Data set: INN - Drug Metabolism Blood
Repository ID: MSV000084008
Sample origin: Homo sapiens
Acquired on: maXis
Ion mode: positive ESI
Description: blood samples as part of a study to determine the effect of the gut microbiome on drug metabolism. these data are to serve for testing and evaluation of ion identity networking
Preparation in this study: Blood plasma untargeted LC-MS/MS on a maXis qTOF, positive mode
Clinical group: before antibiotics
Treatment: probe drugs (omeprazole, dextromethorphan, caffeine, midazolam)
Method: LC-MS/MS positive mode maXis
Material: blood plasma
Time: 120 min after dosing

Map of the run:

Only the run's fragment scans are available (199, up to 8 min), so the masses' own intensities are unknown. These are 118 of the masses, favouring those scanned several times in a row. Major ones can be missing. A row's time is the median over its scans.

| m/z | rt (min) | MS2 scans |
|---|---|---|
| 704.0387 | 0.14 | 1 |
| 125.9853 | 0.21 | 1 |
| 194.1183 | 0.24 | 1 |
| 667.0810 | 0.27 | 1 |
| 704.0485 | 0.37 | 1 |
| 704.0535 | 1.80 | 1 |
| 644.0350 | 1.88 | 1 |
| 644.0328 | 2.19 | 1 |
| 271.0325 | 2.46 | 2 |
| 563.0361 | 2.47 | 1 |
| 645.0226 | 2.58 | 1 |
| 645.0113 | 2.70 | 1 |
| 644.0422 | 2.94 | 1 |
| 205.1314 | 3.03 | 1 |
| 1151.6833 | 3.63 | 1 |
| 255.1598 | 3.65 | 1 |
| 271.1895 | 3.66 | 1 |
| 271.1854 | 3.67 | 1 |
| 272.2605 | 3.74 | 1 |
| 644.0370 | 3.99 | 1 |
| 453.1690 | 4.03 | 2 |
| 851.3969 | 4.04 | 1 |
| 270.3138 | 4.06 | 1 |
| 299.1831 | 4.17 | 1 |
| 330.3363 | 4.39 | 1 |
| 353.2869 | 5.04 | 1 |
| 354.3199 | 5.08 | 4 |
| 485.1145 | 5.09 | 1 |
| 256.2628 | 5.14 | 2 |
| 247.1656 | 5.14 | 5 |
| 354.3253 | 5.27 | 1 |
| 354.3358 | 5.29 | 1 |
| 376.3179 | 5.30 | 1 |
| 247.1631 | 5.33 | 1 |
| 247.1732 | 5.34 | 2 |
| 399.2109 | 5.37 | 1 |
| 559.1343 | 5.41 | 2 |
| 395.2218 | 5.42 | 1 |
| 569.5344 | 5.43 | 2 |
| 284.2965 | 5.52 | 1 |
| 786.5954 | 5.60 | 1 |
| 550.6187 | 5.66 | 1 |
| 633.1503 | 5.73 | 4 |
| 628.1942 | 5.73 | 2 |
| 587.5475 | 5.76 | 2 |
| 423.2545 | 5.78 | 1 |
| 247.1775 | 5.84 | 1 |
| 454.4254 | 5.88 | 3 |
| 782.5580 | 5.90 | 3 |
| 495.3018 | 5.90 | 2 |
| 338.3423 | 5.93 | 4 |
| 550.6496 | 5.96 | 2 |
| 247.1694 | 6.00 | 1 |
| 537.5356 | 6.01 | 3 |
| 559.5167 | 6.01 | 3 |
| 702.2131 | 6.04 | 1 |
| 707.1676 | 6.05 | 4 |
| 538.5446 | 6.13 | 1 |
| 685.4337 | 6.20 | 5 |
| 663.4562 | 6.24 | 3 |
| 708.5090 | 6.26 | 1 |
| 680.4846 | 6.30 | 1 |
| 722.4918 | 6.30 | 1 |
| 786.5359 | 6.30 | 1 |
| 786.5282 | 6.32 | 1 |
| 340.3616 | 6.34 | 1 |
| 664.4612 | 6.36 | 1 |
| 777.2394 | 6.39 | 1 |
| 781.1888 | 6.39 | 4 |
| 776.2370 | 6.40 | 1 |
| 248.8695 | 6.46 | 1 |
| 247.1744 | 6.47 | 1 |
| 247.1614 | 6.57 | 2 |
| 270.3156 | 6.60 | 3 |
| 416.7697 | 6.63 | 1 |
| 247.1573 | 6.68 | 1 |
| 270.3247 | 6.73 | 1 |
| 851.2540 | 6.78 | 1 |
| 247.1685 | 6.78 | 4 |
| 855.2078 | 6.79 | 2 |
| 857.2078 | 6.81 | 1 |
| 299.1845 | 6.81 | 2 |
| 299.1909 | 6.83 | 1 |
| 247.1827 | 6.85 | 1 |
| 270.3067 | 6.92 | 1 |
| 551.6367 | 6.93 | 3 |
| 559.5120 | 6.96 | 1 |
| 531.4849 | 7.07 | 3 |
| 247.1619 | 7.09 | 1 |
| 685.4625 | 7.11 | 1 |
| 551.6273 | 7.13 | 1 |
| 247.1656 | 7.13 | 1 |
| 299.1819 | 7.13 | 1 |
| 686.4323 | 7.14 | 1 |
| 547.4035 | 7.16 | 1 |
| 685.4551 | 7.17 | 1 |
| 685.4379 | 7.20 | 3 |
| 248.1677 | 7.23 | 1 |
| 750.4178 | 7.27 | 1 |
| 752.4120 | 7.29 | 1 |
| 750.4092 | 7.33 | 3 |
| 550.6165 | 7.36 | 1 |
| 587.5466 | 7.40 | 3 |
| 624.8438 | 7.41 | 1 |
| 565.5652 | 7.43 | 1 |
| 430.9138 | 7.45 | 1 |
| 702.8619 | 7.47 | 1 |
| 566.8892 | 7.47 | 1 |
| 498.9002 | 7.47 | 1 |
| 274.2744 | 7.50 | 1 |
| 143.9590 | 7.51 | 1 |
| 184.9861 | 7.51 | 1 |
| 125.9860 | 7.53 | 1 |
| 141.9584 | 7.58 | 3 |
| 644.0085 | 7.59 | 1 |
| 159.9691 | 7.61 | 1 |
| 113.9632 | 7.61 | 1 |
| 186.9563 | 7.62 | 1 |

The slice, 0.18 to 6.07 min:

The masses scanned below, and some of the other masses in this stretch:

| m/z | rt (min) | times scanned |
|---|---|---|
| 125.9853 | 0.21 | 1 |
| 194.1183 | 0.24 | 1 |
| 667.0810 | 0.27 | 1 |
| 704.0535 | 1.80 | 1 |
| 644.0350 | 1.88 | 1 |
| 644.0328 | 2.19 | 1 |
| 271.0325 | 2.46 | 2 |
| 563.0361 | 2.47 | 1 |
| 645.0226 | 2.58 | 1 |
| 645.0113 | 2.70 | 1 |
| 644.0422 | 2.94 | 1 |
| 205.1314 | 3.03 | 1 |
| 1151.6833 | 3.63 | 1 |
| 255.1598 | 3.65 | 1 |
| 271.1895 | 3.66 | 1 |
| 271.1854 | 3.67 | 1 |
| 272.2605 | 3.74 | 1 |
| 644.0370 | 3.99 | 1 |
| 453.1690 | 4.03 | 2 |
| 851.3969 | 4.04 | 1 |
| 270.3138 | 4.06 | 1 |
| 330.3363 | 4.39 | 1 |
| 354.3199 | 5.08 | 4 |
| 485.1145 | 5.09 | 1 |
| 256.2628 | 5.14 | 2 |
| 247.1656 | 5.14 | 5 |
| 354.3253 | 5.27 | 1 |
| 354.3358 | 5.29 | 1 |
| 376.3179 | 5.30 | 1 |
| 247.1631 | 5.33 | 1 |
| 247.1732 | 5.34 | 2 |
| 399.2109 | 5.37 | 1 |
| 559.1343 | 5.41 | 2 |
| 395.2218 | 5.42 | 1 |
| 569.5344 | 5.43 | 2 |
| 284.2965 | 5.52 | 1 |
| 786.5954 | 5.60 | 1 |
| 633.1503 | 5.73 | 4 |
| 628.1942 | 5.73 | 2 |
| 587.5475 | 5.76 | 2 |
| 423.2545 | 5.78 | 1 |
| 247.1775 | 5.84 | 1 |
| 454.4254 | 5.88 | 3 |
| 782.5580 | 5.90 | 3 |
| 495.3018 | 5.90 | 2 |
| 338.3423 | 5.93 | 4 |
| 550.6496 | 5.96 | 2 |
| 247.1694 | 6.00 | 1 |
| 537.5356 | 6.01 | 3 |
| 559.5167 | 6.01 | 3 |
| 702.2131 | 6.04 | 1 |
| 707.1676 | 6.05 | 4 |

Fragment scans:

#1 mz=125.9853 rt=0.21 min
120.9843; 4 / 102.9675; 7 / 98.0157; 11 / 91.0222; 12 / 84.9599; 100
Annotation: Reads as calcium adduct ion (CaC3H4NO2+). Estimated probability 0.89.

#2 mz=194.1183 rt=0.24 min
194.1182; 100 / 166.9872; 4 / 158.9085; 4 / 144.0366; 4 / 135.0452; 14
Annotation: Tentative composition C11H16NO2+. Estimated probability 0.80.
Peak assignments: m/z 194.1182 C11H16NO2+ precursor; m/z 135.0452 C8H7O2+ (loss of C3H9N)

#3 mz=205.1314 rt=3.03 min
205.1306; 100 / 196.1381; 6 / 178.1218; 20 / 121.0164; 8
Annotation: Composition C10H18N2NaO+; not identified further. A better scan would help confirm this. Estimated probability 0.92.
Peak assignments: m/z 205.1306 C10H18N2NaO+ precursor; m/z 178.1218 C9H17NNaO+ (loss of HCN)

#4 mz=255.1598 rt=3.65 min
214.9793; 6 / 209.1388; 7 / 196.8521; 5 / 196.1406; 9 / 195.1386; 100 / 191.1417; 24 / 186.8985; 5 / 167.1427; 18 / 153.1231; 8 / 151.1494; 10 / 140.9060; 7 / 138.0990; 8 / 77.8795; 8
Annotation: Tentative composition C12H24NaO4+. A better scan would help confirm this. Estimated probability 0.73.
Peak assignments: m/z 195.1386 C12H19O2+; m/z 191.1417 C11H20NaO+ (loss of CH2O2 + H2O); m/z 167.1427 C11H19O+; m/z 153.1231 C8H18NaO+ (loss of C4H6O3); m/z 151.1494 C11H19+

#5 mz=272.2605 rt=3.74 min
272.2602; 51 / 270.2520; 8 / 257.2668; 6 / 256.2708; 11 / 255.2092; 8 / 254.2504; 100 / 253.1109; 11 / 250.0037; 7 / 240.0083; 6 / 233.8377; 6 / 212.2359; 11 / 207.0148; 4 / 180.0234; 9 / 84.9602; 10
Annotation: Tentative composition C16H34NO2+. Estimated probability 0.65.
Ranked candidates for C16H33NO2 [M+H]+: 3-dehydrohexadecasphinganine, CCCCCCCCCCCCCC(=O)C(N)CO 0.10; not listed 0.90
Peak assignments: m/z 272.2602 C16H34NO2+ precursor; m/z 254.2504 C16H32NO+ (loss of H2O); m/z 212.2359 C14H30N+ (loss of C2H4O2)

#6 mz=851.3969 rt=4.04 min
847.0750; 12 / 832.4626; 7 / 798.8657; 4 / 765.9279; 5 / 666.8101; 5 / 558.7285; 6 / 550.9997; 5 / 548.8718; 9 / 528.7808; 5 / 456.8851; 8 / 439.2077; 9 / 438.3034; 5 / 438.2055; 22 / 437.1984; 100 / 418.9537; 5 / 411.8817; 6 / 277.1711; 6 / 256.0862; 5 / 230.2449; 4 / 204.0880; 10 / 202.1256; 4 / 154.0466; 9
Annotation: Tentative composition C48H60NaO12+. A better scan would help confirm this. Estimated probability 0.77.

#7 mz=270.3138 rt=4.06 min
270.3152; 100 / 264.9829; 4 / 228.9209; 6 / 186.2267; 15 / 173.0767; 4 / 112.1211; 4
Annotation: Composition C18H40N+; not identified further. A better scan would help confirm this.

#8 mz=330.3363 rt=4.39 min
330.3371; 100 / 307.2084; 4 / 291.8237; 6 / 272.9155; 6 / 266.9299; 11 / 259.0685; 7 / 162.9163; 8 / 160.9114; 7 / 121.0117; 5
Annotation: Tentative composition C20H44NO2+. A better scan would help confirm this.

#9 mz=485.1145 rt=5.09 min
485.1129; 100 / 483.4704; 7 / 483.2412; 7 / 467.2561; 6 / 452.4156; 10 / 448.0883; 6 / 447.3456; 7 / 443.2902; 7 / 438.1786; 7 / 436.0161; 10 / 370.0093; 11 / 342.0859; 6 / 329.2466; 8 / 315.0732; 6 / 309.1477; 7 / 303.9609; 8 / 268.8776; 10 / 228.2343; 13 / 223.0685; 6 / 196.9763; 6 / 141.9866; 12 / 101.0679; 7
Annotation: Tentative composition C23H21F3N2NaO3S+. Another ion of the same compound would help confirm this.

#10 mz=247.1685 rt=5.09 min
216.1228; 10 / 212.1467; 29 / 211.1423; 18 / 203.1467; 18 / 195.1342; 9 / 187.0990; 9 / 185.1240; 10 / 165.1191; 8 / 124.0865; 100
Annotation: Tentative composition C12H19N6+. A better scan would help confirm this. Estimated probability 0.81.
Peak assignments: m/z 216.1228 C11H14N5+ (loss of CH5N); m/z 195.1342 C8H15N6+ (loss of C4H4); m/z 187.0990 C10H11N4+ (loss of C2H8N2); m/z 124.0865 C6H10N3+ (loss of C6H9N3)

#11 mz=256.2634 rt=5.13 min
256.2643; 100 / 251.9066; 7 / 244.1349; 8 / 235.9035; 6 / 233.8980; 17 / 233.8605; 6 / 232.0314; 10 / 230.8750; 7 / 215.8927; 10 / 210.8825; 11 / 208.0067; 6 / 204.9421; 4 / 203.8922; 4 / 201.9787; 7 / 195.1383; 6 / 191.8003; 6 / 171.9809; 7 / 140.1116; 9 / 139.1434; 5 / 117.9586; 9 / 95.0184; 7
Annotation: Tentative composition C16H34NO+. A better scan would help confirm this.

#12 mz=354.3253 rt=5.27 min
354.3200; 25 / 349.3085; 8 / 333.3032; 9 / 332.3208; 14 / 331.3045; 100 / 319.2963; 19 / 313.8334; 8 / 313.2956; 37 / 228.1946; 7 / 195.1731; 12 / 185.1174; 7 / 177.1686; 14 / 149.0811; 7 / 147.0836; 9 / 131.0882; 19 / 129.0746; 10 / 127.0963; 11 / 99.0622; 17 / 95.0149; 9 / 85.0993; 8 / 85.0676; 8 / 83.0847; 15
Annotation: Unassigned.

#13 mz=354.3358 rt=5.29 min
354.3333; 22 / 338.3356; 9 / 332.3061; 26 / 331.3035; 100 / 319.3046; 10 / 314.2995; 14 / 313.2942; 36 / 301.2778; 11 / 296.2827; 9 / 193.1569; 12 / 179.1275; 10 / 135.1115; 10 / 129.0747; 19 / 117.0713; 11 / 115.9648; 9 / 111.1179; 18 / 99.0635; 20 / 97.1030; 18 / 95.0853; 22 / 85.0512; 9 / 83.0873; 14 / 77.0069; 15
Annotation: Composition C22H44NO2+; not identified further. A better scan would help confirm this. Some main peaks are unassigned, so the spectrum may be mixed.

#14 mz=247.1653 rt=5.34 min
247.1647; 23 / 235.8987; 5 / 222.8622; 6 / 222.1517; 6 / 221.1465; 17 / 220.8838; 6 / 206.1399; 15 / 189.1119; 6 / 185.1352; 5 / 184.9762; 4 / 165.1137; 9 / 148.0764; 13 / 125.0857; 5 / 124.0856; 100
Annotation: Tentative composition C12H19N6+. A better scan would help confirm this. Estimated probability 0.83.
Peak assignments: m/z 247.1647 C12H19N6+ precursor; m/z 206.1399 C10H16N5+ (loss of C2H3N); m/z 189.1119 C10H13N4+ (loss of C2H6N2); m/z 165.1137 C8H13N4+ (loss of C4H6N2); m/z 124.0856 C6H10N3+ (loss of C6H9N3)

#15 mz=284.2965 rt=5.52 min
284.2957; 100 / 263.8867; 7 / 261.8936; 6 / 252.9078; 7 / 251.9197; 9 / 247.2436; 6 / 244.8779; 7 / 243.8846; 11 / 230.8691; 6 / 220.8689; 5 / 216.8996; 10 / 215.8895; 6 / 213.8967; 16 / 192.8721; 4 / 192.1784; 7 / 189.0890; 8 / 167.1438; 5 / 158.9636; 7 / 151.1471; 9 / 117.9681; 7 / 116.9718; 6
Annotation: Tentative composition C18H38NO+. A better scan would help confirm this.

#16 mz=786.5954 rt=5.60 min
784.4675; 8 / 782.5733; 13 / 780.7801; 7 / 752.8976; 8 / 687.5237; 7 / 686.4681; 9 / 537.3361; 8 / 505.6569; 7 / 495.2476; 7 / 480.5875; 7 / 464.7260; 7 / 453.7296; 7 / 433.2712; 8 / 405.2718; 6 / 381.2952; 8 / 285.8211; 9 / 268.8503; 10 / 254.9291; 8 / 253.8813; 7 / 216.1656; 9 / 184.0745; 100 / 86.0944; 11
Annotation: Tentative composition C44H85NO8P+. Estimated probability 0.88.
Peak assignments: m/z 686.4681 C37H69NO8P+ (loss of C7H16); m/z 433.2712 C22H42O6P+

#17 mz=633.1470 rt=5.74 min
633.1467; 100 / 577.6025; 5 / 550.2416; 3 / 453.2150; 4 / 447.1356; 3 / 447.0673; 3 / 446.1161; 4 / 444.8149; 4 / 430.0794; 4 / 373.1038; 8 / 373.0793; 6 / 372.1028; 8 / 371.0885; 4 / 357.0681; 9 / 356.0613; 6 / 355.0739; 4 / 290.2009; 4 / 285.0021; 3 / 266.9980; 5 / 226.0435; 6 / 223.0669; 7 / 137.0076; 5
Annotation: Tentative composition C27H30NaO16+. Estimated probability 0.66.
Peak assignments: m/z 633.1467 C27H30NaO16+ precursor; m/z 447.0673 C24H15O9+; m/z 373.1038 C21H18NaO5+; m/z 371.0885 C21H16NaO5+; m/z 137.0076 C3H5O6+

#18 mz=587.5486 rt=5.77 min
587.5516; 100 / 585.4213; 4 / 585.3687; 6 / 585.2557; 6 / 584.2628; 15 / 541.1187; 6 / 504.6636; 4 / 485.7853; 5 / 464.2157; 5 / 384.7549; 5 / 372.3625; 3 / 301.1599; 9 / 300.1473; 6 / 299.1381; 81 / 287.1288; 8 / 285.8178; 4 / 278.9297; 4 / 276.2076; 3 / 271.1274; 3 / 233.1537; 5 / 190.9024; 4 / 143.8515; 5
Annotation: Composition C36H72N2NaO2+; not identified further. Another ion of the same compound would help confirm this.

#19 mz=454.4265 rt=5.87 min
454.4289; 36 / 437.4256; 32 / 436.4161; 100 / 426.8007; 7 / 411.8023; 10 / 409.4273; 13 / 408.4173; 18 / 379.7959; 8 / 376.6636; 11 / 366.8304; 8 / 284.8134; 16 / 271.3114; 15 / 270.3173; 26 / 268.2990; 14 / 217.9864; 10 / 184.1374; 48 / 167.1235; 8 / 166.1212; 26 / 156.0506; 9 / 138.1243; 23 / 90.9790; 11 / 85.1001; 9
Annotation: Composition C28H56NO3+; not identified further. A better scan would help confirm this. Estimated probability 0.95.
Peak assignments: m/z 454.4289 C28H56NO3+ precursor; m/z 436.4161 C28H54NO2+ (loss of H2O); m/z 408.4173 C27H54NO+ (loss of CH2O2); m/z 270.3173 C18H40N+ (loss of C10H16O3); m/z 268.2990 C18H38N+ (loss of C10H18O3); m/z 166.1212 C10H16NO+; m/z 85.1001 C6H13+

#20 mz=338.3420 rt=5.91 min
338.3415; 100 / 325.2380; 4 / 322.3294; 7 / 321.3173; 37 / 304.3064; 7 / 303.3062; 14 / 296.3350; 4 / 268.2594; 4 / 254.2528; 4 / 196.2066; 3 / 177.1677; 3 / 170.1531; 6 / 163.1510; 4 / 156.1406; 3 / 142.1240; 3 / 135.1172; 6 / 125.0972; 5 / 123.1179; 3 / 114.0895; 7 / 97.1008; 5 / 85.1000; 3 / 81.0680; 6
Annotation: Tentatively the lipid FA 22:1 amide (C22H43NO, [M+H]+). Estimated probability 0.58.
Peak assignments: m/z 338.3415 C22H44NO+ precursor; m/z 321.3173 C22H41O+ (loss of NH3); m/z 303.3062 C22H39+ (loss of H2O + NH3); m/z 196.2066 C13H26N+ (loss of C9H18O); m/z 170.1531 C10H20NO+ (loss of C12H24); m/z 142.1240 C8H16NO+ (loss of C14H28); m/z 135.1172 C10H15+; m/z 125.0972 C8H13O+; m/z 123.1179 C9H15+; m/z 114.0895 C6H12NO+; m/z 97.1008 C7H13+; m/z 85.1000 C6H13+

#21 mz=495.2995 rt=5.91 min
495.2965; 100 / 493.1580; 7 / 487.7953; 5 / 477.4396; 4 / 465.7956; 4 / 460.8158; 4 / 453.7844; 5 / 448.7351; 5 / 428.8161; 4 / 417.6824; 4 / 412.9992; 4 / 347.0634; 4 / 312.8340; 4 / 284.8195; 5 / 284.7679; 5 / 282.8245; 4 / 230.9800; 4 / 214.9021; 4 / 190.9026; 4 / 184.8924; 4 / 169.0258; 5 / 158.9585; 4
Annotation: Composition C29H45NaO3P+; not identified further. Another ion of the same compound would help confirm this.

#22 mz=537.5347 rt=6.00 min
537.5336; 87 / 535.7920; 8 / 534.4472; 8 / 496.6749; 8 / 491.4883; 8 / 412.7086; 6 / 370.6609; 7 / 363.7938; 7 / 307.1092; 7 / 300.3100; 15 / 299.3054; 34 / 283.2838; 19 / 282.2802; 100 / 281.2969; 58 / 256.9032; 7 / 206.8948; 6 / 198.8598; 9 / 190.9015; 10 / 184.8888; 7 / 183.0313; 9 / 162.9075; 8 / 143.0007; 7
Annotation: Tentative composition C34H69N2O2+. Estimated probability 0.57.
Ranked candidates for C34H68N2O2 [M+H]+: N-[2-(hexadecanoylamino)ethyl]hexadecanamide, CCCCCCCCCCCCCCCC(=O)NCCNC(=O)CCCCCCCCCCCCCCC 0.32; not listed 0.68
Peak assignments: m/z 537.5336 C34H69N2O2+ precursor; m/z 491.4883 C32H63N2O+ (loss of C2H6O); m/z 299.3054 C18H39N2O+; m/z 282.2802 C18H36NO+; m/z 281.2969 C18H37N2+

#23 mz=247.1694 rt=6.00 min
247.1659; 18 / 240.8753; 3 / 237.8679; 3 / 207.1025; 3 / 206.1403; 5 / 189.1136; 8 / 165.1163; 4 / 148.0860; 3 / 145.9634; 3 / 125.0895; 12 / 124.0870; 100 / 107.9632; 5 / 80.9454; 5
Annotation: Tentative composition C12H19N6+. A better scan would help confirm this. Estimated probability 0.83.
Peak assignments: m/z 247.1659 C12H19N6+ precursor; m/z 206.1403 C10H16N5+ (loss of C2H3N); m/z 189.1136 C10H13N4+ (loss of C2H6N2); m/z 124.0870 C6H10N3+ (loss of C6H9N3)

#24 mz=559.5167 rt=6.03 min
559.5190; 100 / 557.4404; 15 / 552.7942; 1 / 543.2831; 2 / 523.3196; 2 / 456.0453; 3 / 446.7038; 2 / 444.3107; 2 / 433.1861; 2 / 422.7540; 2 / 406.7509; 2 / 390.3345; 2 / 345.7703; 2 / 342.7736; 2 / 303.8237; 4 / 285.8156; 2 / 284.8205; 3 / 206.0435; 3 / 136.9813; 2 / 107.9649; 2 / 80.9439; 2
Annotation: Tentative composition C34H68N2NaO2+. Another ion of the same compound would help confirm this.

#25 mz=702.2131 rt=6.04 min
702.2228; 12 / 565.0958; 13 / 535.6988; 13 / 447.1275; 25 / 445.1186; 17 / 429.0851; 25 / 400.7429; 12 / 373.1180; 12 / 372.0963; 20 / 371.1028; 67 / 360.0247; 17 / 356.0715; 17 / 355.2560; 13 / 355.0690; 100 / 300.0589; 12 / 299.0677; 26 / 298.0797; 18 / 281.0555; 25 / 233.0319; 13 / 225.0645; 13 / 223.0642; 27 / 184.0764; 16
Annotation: Reads as siloxane background ion. A better scan would help confirm this. Estimated probability 0.93.

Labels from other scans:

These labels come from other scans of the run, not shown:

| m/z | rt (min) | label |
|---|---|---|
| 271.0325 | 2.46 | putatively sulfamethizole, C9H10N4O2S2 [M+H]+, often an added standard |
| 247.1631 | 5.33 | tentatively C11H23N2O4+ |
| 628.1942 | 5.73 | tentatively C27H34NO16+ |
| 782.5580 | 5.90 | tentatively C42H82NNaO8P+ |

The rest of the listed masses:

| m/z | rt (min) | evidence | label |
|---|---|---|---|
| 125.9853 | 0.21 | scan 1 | probably a calcium adduct ion |
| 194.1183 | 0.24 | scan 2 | tentatively C11H16NO2+ |
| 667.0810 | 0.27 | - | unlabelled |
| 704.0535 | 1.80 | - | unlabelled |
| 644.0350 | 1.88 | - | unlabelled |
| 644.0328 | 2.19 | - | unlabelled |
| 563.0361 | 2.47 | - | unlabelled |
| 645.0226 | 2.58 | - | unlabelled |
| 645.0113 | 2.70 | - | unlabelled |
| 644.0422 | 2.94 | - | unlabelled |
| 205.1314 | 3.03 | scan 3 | probably C10H18N2NaO+ |
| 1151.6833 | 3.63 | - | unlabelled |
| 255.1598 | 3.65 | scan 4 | tentatively C12H24NaO4+ |
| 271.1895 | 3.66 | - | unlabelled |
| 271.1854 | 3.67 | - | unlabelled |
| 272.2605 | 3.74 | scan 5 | tentatively C16H34NO2+ |
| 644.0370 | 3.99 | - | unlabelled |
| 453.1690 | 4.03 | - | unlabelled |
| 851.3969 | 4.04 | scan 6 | tentatively C48H60NaO12+ |
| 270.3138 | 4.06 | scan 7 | probably C18H40N+ |
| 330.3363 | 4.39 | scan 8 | tentatively C20H44NO2+ |
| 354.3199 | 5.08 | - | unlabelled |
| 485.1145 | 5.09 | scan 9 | tentatively C23H21F3N2NaO3S+ |
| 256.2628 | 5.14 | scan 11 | tentatively C16H34NO+ |
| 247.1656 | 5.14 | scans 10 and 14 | tentatively C12H19N6+ |
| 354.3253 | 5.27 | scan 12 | unlabelled |
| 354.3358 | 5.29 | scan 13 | probably C22H44NO2+ (the spectrum may be mixed) |
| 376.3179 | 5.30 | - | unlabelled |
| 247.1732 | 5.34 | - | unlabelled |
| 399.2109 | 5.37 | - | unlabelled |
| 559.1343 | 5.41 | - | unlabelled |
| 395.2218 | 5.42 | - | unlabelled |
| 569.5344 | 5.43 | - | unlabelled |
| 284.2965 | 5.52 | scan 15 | tentatively C18H38NO+ |
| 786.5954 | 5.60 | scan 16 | tentatively C44H85NO8P+ |
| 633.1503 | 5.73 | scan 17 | tentatively C27H30NaO16+ |
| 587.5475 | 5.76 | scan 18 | probably C36H72N2NaO2+ |
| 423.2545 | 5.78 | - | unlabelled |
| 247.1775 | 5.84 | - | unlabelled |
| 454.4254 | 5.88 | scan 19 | probably C28H56NO3+ |
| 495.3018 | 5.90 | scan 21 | probably C29H45NaO3P+ |
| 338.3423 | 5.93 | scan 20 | tentatively FA 22:1 amide, C22H43NO [M+H]+, usually a lab contaminant |
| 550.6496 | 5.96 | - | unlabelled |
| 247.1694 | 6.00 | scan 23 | tentatively C12H19N6+ |
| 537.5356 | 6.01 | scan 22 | tentatively C34H69N2O2+ |
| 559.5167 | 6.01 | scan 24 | tentatively C34H68N2NaO2+ |
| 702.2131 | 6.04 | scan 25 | probably a siloxane background ion |
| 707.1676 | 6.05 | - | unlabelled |